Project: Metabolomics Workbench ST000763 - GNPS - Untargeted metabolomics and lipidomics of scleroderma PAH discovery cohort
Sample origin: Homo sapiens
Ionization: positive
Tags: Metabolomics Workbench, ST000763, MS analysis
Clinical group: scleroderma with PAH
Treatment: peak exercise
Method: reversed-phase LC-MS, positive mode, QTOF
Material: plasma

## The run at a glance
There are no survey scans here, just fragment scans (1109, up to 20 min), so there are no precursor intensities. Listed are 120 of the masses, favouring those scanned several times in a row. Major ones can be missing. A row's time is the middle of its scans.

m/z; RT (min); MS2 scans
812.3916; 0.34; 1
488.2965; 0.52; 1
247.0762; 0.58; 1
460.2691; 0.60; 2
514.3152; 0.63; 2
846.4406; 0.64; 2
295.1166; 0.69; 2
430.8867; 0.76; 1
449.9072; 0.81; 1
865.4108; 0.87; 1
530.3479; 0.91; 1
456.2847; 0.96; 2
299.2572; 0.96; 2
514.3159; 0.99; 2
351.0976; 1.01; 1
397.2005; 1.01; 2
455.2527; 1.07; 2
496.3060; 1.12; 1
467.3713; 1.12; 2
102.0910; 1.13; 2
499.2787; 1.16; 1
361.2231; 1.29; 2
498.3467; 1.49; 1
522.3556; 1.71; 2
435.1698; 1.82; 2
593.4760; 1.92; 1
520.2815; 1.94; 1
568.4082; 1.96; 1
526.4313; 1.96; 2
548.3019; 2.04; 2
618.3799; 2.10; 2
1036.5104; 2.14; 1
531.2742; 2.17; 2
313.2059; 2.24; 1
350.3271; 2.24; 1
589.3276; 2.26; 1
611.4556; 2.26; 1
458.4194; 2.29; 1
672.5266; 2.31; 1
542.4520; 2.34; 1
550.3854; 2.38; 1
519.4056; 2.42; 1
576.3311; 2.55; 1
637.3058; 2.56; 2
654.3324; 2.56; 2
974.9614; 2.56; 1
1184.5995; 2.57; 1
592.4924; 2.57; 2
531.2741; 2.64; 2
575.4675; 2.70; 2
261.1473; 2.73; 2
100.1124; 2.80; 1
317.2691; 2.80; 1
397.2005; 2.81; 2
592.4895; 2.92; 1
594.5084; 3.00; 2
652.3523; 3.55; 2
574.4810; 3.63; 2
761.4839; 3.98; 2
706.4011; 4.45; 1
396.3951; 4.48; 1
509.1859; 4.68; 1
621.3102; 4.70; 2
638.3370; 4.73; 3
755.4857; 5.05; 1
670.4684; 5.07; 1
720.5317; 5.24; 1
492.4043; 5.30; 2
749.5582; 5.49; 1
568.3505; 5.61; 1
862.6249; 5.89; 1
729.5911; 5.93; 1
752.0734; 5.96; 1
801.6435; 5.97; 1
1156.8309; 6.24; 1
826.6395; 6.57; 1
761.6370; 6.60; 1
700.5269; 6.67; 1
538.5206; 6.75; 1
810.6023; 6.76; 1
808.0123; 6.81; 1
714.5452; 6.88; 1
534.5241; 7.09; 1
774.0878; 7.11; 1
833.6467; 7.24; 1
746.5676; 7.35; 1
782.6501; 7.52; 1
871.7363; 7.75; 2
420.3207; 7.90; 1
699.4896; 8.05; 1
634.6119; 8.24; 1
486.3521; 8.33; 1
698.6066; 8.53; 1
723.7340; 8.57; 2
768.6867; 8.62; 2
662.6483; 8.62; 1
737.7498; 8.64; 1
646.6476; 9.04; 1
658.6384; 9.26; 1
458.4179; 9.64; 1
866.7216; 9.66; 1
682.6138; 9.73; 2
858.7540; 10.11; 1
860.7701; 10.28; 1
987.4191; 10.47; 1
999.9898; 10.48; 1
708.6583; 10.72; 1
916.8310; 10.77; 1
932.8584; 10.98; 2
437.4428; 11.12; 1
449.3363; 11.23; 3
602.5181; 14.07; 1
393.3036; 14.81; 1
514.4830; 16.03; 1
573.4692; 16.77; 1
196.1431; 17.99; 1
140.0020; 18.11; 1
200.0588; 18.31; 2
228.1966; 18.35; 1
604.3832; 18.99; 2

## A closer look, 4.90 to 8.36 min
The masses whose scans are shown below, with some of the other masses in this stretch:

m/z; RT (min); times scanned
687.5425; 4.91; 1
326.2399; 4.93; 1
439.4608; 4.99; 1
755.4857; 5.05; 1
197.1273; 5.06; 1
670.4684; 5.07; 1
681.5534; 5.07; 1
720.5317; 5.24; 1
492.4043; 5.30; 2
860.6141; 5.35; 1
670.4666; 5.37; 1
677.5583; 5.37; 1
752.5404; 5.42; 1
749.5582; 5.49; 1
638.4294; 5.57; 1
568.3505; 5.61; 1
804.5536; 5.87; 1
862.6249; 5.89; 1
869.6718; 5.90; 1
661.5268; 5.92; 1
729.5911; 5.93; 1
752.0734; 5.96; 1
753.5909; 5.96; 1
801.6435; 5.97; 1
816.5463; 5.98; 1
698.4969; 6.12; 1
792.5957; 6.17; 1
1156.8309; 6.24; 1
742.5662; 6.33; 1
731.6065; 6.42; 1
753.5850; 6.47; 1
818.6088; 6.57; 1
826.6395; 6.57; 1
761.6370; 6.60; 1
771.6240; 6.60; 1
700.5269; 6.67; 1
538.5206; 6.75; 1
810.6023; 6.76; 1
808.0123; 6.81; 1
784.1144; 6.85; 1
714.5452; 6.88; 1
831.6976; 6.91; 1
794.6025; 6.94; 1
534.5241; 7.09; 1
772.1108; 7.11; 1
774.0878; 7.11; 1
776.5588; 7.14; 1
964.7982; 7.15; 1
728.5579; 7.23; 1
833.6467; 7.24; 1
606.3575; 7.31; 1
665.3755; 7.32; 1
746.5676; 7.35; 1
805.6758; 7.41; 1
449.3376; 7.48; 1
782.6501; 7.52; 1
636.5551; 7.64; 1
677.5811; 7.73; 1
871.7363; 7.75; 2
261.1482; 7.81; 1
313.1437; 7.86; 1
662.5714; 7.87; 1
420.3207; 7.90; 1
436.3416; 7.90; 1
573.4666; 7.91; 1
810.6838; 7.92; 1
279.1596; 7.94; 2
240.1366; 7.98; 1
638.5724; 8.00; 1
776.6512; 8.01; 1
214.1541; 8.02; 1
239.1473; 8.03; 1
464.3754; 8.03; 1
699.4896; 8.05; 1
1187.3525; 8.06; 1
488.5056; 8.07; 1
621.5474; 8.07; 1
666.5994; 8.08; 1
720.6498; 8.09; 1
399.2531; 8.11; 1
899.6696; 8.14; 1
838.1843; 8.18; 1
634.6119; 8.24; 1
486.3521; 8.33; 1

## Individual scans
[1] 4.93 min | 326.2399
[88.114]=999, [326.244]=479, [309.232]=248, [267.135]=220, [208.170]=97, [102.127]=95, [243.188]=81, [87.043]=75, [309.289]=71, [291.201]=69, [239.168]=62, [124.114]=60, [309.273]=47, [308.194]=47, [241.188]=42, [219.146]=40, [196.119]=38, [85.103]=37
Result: By mass alone: 102.127 C6H16N+, 87.043 C4H7O2+.

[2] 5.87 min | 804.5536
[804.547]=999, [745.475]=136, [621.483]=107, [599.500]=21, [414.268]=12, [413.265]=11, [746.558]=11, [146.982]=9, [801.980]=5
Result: Likely formula C44H80NO8P ([M+Na]+, ion C44H80NNaO8P+). Class: Glycerophospholipids.
Peak assignments: m/z 146.982 C2H5NaO4P+; m/z 599.500 C37H68NaO4+; m/z 745.475 C41H71NaO8P+ (loss of C3H9N); m/z 804.547 C44H80NNaO8P+ precursor

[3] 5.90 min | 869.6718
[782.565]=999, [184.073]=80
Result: Ion formula probably C49H94N2O8P+. This scan alone may not settle the call.

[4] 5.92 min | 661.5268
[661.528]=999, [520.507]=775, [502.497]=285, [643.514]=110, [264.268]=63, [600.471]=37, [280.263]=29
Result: Likely the lipid PE-Cer 34:1;O2 (C36H73N2O6P, [M+H]+).
Peak assignments: m/z 264.268 C18H34N+; m/z 502.497 C34H64NO+; m/z 520.507 C34H66NO2+ (loss of C2H8NO4P); m/z 661.528 C36H74N2O6P+ precursor

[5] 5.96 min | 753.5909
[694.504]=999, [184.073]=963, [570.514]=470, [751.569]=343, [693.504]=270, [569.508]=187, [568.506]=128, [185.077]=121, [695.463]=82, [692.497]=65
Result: Ion formula probably C43H82N2O6P+.

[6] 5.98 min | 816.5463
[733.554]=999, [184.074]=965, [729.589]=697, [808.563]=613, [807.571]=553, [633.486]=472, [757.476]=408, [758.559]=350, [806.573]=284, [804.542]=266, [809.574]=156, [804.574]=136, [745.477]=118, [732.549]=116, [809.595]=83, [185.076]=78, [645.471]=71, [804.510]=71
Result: Ion formula probably C45H80NNaO8P+. This scan alone may not settle the call.

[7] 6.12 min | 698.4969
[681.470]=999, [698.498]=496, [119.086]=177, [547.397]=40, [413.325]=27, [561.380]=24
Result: Ion formula probably C42H68NO7+.
Peak assignments: m/z 119.086 C9H11+; m/z 547.397 C33H55O6+ (loss of C9H13NO); m/z 681.470 C42H65O7+ (loss of NH3); m/z 698.498 C42H68NO7+ precursor
Possible structures for C42H64O7 [M+NH4]+ (probability): 0.14 CCCCCCCCCCCCCCCCCC(=O)OCC(O)C1OC(c2ccc(C)c(C)c2)OC2COC(c3ccc(C)c(C)c3)OC21; 0.86 none of these

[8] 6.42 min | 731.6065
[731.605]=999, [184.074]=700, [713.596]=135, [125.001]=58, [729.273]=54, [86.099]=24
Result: Level 3: SM 36:1;O2 | C41H83N2O6P | [M+H]+.
Peak assignments: m/z 125.001 C2H6O4P+; m/z 184.074 C5H15NO4P+; m/z 713.596 C41H82N2O5P+ (loss of H2O); m/z 731.605 C41H84N2O6P+ precursor

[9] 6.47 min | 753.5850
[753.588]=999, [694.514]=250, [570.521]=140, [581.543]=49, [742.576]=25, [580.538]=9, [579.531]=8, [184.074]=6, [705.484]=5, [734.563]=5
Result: Appears at about the same time as scan 8, and the two masses fit one molecule, C41H83N2O6P, as [M+H]+ there and [M+Na]+ here. That would make the ion C41H83N2NaO6P+.
Peak assignments: m/z 570.521 C36H69NNaO2+ (loss of C5H14NO4P); m/z 694.514 C38H74NNaO6P+ (loss of C3H9N); m/z 753.588 C41H83N2NaO6P+ precursor

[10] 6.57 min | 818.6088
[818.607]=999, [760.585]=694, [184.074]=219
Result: Ion formula probably C48H85NO7P+. This scan alone may not settle the call.

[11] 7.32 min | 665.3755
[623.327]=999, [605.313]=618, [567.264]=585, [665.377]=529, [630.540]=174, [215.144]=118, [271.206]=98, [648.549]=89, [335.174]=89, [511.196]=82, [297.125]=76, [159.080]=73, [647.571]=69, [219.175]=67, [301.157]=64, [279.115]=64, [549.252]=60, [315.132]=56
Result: Formula candidates: C36H59O7P2+ 0.12.

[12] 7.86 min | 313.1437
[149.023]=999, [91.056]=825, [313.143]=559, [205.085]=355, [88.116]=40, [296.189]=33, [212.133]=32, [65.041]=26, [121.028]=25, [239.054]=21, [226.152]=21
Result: Ion formula C19H21O4+; adduct and structure open. This scan alone may not settle the call.

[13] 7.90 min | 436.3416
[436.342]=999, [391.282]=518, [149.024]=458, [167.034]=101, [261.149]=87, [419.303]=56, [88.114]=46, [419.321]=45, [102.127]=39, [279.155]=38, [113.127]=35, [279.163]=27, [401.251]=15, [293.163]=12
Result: Ion formula C26H46NO4+; adduct and structure open. This scan alone may not settle the call.

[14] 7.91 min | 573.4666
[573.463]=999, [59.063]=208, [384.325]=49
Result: Ion formula probably C35H66KO3+. This ion alone may not settle the call.

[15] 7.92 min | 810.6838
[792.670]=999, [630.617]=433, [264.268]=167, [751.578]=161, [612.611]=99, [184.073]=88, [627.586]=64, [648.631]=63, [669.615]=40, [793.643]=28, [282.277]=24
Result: Tentatively the lipid HexCer 42:2;O2 (C48H91NO8, [M+H]+).
Peak assignments: m/z 264.268 C18H34N+; m/z 612.611 C42H78NO+ (loss of C6H14O7); m/z 630.617 C42H80NO2+ (loss of C6H12O6); m/z 648.631 C42H82NO3+ (loss of C6H10O5); m/z 669.615 C45H81O3+; m/z 792.670 C48H90NO7+ (loss of H2O)

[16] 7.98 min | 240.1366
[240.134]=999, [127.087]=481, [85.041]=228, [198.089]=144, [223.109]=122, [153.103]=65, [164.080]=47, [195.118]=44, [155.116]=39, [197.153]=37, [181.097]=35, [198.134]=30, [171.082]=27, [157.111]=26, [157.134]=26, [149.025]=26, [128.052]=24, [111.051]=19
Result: Precursor loses C3H6 to 198.089. By mass alone: 157.134 C8H17N2O+, 153.103 C8H13N2O+, 127.087 C6H11N2O+.

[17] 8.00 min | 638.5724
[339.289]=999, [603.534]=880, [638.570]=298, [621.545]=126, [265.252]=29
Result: DG 18:1_18:1, C39H72O5, [M+NH4]+; diacylglycerol by its class-specific fragments. Double-bond positions are not determined.
Peak assignments: m/z 339.289 C21H39O3+; m/z 603.534 C39H71O4+ (loss of H2O + NH3); m/z 621.545 C39H73O5+ (loss of NH3); m/z 638.570 C39H76NO5+ precursor

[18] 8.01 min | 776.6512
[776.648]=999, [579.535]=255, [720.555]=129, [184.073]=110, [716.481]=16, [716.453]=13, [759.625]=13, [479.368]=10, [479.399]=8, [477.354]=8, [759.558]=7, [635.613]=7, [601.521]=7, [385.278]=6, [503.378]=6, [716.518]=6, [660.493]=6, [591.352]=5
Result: Tentatively the lipid PC O-36:0 (C44H90NO7P, [M+H]+). This scan alone may not settle the call.
Peak assignments: m/z 184.073 C5H15NO4P+; m/z 579.535 C37H71O4+; m/z 759.625 C44H88O7P+ (loss of NH3); m/z 776.648 C44H91NO7P+ precursor

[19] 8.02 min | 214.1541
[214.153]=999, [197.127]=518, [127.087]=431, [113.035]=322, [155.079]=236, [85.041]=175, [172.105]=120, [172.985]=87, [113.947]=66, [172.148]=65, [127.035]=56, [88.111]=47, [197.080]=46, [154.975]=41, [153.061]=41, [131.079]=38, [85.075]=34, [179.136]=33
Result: Precursor loses NH3 to 197.127. By mass alone: 127.087 C6H11N2O+, 88.111 C5H14N+, 85.075 C4H9N2+, 85.041 C3H5N2O+.

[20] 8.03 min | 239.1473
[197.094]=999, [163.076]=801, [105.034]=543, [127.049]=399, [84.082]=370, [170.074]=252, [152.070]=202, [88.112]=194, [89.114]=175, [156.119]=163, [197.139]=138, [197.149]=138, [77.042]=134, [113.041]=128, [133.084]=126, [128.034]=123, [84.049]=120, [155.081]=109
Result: By mass alone: 88.112 C5H14N+.

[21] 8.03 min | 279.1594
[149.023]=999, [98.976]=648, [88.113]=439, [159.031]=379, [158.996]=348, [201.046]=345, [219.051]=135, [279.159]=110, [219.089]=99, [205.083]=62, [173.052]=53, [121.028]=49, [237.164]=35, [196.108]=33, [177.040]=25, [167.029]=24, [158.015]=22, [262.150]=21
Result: Reads as calcium adduct ion (CaC10H27N2O4+).

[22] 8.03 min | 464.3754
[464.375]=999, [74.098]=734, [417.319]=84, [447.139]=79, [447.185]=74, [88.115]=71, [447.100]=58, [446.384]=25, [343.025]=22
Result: Ion formula probably C28H50NO4+. This scan alone may not settle the call.

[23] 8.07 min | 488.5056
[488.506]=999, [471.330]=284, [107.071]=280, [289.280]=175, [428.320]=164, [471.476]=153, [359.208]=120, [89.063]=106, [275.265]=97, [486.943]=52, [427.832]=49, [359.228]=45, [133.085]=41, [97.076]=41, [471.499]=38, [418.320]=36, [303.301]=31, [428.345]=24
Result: Ion formula probably C30H66NO3+.

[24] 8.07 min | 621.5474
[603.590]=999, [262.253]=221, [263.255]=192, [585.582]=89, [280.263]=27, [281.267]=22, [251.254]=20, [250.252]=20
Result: Elutes with scan 17, and the two masses fit one molecule, C39H72O5, as [M+NH4]+ there and [M+H]+ here. That would make the ion C39H73O5+.

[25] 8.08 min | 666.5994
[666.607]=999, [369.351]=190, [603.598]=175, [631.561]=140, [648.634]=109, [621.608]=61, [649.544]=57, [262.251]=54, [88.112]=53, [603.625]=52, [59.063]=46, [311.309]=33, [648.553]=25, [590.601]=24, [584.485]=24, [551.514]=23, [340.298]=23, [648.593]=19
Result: Precursor loses H2O + NH3 to 631.561. By mass alone: 88.112 C5H14N+.

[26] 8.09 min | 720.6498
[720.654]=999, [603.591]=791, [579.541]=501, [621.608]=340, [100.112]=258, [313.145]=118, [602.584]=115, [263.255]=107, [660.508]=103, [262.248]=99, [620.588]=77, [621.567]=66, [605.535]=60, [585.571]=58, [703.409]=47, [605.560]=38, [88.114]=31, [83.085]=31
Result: Ion formula probably C45H86NO5+.
Peak assignments: m/z 100.112 C6H14N+; m/z 603.591 C44H75+; m/z 720.654 C45H86NO5+ precursor
Possible structures for C45H85NO5 [M+H]+ (probability): 0.25 CCCCCCCCC=CCCCCCCCC(=O)OCC(COCCN(CC)CC)OC(=O)CCCCCCCC=CCCCCCCCC; 0.75 none of these

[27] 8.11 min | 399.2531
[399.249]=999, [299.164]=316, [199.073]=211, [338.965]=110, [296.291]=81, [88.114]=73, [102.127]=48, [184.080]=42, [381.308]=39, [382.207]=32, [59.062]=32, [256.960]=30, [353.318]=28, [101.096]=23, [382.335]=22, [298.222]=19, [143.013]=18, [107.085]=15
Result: [M+H]+ of C18H39O7P, probably Tri(butoxyethyl)phosphate, CCCCOCCOP(=O)(OCCOCCCC)OCCOCCCC.

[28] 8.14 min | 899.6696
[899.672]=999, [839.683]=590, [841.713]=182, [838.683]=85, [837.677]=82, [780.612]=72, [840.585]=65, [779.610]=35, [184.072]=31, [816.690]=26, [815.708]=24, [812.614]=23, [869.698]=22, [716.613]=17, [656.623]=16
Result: Ion formula probably C52H94NNaO7P+. The selected precursor is its M+1 isotope peak.

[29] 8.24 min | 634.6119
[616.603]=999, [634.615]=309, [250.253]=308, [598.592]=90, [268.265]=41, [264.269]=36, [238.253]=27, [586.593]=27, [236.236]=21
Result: Likely formula C41H79NO3 ([M+H]+, ion C41H80NO3+).
Peak assignments: m/z 250.253 C17H32N+; m/z 268.265 C17H34NO+; m/z 598.592 C41H76NO+ (loss of 2 H2O); m/z 616.603 C41H78NO2+ (loss of H2O); m/z 634.615 C41H80NO3+ precursor

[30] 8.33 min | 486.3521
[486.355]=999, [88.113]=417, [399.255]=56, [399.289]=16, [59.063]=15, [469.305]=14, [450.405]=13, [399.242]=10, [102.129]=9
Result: Ion formula probably C28H49NNaO4+. This ion alone may not settle the call.

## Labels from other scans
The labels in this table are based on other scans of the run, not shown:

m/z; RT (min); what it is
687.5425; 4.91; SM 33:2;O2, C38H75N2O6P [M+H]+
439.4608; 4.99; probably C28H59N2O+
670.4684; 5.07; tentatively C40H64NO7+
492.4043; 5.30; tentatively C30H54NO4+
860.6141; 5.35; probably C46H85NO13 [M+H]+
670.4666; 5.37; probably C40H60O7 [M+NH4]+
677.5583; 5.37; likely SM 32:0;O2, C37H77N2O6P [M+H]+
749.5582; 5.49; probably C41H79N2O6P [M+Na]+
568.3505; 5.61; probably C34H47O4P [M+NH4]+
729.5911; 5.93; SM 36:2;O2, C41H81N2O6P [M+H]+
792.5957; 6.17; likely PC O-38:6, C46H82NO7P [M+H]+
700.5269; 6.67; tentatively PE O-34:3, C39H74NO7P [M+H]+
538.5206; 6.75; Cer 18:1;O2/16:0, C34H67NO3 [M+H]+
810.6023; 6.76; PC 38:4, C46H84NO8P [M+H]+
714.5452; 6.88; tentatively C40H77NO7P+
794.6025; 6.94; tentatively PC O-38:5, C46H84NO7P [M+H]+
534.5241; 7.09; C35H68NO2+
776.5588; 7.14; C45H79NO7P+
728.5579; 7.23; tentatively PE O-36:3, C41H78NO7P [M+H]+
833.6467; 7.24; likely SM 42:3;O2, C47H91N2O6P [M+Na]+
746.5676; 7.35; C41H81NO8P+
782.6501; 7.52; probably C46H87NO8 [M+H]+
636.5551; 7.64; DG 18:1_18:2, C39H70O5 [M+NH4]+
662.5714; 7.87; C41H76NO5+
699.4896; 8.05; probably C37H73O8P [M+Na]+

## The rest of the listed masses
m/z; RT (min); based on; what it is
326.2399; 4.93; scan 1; unassigned
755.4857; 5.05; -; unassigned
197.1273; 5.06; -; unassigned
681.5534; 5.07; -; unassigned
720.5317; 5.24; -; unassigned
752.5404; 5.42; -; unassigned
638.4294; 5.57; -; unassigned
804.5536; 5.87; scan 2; probably C44H80NO8P [M+Na]+
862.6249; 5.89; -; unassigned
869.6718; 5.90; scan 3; tentatively C49H94N2O8P+
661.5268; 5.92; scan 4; likely PE-Cer 34:1;O2, C36H73N2O6P [M+H]+
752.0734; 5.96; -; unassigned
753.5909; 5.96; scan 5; tentatively C43H82N2O6P+
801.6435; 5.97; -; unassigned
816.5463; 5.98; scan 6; tentatively C45H80NNaO8P+
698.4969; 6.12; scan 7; tentatively C42H68NO7+
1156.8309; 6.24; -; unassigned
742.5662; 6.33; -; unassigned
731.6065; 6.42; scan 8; SM 36:1;O2, C41H83N2O6P [M+H]+
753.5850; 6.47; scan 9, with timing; probably [M+Na]+ of the molecule that gives 731.6065 (SM 36:1;O2)
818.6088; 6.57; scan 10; tentatively C48H85NO7P+
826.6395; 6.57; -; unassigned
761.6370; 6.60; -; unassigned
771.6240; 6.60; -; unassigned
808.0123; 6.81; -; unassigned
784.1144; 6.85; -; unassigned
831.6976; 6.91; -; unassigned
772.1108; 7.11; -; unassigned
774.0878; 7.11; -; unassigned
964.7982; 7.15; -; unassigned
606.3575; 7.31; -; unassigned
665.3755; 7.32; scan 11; unassigned
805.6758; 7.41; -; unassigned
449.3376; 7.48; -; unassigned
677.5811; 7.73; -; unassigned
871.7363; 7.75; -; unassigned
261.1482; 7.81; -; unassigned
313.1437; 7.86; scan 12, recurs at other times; probably C19H21O4+ (perhaps background, or a peak's tail)
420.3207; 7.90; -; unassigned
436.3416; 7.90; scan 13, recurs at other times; probably C26H46NO4+ (perhaps background, or a peak's tail)
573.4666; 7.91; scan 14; tentatively C35H66KO3+
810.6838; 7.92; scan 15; tentatively HexCer 42:2;O2, C48H91NO8 [M+H]+
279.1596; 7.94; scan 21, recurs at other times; probably a calcium adduct ion (perhaps background, or a peak's tail)
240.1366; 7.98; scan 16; unassigned
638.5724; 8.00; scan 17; DG 18:1_18:1, C39H72O5 [M+NH4]+
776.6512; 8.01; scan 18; tentatively PC O-36:0, C44H90NO7P [M+H]+
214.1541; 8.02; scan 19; unassigned
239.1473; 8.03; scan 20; unassigned
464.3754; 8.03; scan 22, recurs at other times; tentatively C28H50NO4+ (perhaps background, or a peak's tail)
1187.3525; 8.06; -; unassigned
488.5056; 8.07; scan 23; tentatively C30H66NO3+
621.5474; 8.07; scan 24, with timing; probably [M+H]+ of the molecule that gives 638.5724 (DG 18:1_18:1)
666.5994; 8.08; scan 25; unassigned
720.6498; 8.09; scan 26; tentatively C45H86NO5+
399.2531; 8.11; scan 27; likely Tri(butoxyethyl)phosphate, C18H39O7P [M+H]+, usually a lab contaminant
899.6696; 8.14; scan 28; perhaps an isotope peak of C52H94NNaO7P+
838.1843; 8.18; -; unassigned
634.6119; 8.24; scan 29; probably C41H79NO3 [M+H]+
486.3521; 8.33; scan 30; tentatively C28H49NNaO4+

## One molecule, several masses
- At 6.42 min, 2 masses probably come from one molecule, SM 36:1;O2 (C41H83N2O6P): 731.6065 [M+H]+ and 753.5850 [M+Na]+.
- At 8.00 min, 2 masses probably come from one molecule, DG 18:1_18:1 (C39H72O5): 638.5724 [M+NH4]+ and 621.5474 [M+H]+.